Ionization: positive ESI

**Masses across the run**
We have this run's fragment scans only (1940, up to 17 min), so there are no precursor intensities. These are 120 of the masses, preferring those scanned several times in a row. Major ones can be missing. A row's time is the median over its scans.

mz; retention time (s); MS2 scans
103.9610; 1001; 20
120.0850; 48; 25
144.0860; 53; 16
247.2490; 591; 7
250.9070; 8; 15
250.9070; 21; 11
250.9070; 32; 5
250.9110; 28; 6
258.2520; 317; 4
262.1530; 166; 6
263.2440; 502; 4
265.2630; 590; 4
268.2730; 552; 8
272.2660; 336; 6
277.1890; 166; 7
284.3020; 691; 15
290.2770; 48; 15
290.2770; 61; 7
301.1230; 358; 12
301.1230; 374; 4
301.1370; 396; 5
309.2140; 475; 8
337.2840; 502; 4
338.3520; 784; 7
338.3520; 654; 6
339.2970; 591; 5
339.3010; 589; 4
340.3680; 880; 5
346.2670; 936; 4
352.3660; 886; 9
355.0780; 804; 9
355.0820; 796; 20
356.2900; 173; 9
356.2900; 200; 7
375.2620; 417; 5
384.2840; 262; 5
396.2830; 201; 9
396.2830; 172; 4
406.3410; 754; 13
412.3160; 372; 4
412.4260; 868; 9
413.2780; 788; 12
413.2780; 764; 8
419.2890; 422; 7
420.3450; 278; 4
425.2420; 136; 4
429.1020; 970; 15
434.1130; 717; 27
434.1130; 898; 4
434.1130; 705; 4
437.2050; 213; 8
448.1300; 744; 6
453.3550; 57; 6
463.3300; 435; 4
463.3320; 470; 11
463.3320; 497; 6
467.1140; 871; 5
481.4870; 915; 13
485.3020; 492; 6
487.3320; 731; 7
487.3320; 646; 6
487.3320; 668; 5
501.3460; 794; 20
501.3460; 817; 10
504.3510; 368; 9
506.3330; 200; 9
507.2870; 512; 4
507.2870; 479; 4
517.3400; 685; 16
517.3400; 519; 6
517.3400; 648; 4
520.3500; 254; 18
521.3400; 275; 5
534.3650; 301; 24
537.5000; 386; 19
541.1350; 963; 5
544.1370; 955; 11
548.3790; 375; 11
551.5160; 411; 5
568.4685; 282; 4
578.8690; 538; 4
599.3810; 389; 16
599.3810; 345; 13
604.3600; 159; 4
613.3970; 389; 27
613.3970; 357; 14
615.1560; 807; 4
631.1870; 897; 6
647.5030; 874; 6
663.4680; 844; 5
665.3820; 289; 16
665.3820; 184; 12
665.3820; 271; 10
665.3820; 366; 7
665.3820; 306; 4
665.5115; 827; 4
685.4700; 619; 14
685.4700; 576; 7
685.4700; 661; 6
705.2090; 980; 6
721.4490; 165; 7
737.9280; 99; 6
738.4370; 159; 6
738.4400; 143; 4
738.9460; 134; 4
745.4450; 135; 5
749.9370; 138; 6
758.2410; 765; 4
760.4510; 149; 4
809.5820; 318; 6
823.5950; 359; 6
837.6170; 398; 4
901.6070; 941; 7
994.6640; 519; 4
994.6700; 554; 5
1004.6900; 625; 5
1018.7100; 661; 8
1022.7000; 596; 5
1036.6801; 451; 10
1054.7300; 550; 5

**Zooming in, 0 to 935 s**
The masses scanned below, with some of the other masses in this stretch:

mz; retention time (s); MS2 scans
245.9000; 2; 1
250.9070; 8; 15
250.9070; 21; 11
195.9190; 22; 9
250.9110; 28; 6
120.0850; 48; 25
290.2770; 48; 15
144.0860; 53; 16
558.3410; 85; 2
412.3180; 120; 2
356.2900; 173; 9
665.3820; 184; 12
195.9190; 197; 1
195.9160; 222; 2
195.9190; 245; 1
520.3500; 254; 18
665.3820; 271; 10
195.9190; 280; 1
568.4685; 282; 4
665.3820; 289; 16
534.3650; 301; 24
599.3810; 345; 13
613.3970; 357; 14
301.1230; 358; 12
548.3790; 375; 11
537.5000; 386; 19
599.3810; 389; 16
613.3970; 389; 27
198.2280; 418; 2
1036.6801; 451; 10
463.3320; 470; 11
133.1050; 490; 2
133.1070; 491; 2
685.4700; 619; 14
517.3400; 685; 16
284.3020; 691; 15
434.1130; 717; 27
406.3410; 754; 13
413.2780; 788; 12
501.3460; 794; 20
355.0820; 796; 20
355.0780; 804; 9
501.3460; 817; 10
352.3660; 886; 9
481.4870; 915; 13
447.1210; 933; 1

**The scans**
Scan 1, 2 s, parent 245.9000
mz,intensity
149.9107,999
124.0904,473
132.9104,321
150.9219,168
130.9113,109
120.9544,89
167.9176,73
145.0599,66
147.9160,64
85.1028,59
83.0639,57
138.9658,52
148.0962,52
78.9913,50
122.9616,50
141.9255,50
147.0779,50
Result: Reads as inorganic or metal-containing ion. Confidence 0.80.

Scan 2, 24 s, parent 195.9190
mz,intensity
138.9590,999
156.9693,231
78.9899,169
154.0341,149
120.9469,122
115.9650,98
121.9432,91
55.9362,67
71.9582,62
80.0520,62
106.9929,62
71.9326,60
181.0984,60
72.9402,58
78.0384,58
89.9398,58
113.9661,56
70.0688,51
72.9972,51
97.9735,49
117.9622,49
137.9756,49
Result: Reads as inorganic or metal-containing ion. Confidence 0.65.

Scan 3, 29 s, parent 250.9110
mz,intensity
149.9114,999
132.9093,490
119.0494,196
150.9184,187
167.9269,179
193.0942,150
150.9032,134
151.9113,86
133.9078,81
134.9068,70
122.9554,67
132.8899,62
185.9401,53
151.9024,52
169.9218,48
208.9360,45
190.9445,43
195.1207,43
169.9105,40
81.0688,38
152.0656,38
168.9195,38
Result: Reads as inorganic or metal-containing ion. Confidence 0.80.

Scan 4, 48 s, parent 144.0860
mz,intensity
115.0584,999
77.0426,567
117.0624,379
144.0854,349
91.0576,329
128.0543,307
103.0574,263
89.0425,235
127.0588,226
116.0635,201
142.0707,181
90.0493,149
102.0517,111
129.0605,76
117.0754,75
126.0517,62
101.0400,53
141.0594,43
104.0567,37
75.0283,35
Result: Mass differences fit NH3 to 127.0588. Tentative composition C7H14NS+. A better scan would help confirm this. Confidence 0.87.

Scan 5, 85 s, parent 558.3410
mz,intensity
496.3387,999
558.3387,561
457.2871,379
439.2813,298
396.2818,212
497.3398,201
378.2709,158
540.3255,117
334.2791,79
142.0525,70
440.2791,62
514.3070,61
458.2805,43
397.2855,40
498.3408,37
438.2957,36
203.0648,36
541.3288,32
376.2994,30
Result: Mass differences fit H2O to 540.3255, C6H10O5 to 396.2818, C6H12O6 to 378.2709. Assigned ions: 496.3387 C29H47NNaO4+, 439.2813 C26H40NaO4+. C30H49NNaO7+; most likely C30H49NO7 as [M+Na]+. No structure assigned. Confidence 0.75.

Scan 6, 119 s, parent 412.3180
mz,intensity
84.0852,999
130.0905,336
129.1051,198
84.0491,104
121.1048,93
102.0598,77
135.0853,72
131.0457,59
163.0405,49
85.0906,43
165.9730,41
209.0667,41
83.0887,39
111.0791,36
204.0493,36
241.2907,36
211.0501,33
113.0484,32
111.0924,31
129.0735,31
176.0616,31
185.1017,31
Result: Tentative composition C22H42N3O4+. Much of the strong signal is not assigned to this ion.

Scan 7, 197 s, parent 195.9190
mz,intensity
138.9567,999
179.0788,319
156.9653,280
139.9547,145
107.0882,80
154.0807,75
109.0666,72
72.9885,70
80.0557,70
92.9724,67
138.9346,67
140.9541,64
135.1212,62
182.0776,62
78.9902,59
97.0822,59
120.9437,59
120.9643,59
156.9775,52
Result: Reads as inorganic or metal-containing ion. Confidence 0.80.

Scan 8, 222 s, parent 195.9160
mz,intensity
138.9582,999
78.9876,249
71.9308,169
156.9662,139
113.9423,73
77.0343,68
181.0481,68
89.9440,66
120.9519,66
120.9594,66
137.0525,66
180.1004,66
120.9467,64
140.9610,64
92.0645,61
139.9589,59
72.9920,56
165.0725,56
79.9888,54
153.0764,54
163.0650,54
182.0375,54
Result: Reads as inorganic or metal-containing ion. Confidence 0.65.

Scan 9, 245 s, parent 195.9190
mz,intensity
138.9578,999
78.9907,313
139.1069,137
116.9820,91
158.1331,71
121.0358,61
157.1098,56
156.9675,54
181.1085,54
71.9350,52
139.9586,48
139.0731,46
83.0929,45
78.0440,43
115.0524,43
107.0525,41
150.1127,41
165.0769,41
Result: Reads as inorganic or metal-containing ion. A better scan would help confirm this. Confidence 0.72.

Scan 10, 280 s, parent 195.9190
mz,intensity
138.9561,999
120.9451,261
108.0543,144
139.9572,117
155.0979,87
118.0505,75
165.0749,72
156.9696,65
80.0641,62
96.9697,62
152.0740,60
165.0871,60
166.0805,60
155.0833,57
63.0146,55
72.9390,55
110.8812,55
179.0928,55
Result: Reads as inorganic or metal-containing ion. Confidence 0.80.

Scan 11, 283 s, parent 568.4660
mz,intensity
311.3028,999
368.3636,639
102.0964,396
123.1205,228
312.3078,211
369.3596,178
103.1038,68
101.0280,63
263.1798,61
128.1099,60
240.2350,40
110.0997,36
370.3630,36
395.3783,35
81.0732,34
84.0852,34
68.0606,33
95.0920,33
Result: Tentative composition C33H62NO6+. A better scan would help confirm this. Much of the strong signal is not assigned to this ion.

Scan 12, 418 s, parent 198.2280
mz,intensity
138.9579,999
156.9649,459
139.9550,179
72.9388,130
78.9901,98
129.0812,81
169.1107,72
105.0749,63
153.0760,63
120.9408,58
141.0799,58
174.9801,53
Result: Reads as inorganic or metal-containing ion. Confidence 0.80.

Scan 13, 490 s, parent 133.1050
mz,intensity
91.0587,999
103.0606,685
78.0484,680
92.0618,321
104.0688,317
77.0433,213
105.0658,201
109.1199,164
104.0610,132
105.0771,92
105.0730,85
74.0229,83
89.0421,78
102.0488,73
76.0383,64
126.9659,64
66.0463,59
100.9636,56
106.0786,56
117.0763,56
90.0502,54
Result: Composition C7H17S+; not identified further. A better scan would help confirm this.

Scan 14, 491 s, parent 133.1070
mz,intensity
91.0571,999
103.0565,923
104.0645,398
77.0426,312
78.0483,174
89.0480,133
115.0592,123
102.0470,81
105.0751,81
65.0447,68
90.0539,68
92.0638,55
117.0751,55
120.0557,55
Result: Mass differences fit C4H8 to 77.0426. Tentative composition C7H17S+. A better scan would help confirm this. Confidence 0.75.
Possible structures for C7H16S [M+H]+ (probability): 1-ethyl-1-methylthiolane, CCS1(C)CCCC1, p=0.15; none of these, p=0.85

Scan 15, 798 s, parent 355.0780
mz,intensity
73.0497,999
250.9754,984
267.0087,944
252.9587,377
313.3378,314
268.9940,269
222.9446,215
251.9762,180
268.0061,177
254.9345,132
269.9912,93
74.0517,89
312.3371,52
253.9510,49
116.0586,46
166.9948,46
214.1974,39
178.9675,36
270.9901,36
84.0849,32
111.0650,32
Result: Reads as inorganic or metal-containing ion. A better scan would help confirm this. Confidence 0.70.

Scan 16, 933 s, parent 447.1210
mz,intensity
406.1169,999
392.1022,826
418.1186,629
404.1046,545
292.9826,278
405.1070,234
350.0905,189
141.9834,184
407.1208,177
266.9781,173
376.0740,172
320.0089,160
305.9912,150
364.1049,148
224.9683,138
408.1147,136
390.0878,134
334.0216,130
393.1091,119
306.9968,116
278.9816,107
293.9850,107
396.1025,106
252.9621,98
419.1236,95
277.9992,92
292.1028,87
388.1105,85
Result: Likely iron adduct ion: FeC17H31N2O6S+. Confidence 0.58.

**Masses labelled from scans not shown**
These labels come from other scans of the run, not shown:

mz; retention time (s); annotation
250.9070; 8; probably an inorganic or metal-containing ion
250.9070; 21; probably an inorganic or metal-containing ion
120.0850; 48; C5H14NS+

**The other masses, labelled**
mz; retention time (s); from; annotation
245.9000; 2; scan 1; probably an inorganic or metal-containing ion
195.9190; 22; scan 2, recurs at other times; probably an inorganic or metal-containing ion (perhaps background, or a peak's tail)
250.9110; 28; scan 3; probably an inorganic or metal-containing ion
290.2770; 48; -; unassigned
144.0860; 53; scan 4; tentatively C7H14NS+
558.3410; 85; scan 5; probably C30H49NO7 [M+Na]+
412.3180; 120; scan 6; tentatively C22H42N3O4+ (the spectrum may be mixed)
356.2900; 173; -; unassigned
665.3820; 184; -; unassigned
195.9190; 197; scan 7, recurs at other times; probably an inorganic or metal-containing ion (perhaps background, or a peak's tail)
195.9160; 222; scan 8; probably an inorganic or metal-containing ion
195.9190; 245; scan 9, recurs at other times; probably an inorganic or metal-containing ion (perhaps background, or a peak's tail)
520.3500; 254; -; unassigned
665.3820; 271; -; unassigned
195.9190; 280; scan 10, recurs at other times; probably an inorganic or metal-containing ion (perhaps background, or a peak's tail)
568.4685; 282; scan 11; tentatively C33H62NO6+ (the spectrum may be mixed)
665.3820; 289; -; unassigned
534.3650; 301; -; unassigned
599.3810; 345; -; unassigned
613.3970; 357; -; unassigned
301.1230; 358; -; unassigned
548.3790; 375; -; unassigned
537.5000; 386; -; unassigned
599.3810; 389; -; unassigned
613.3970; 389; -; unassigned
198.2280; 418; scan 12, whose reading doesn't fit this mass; unassigned
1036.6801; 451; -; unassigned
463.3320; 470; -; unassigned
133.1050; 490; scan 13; probably C7H17S+
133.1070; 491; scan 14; tentatively C7H17S+
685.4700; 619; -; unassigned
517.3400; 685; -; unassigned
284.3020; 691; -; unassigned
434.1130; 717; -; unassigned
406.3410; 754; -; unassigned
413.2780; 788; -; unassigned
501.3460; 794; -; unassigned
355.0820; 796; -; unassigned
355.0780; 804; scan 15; probably an inorganic or metal-containing ion
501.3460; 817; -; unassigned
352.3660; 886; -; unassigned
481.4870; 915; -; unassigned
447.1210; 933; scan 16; probably an iron adduct ion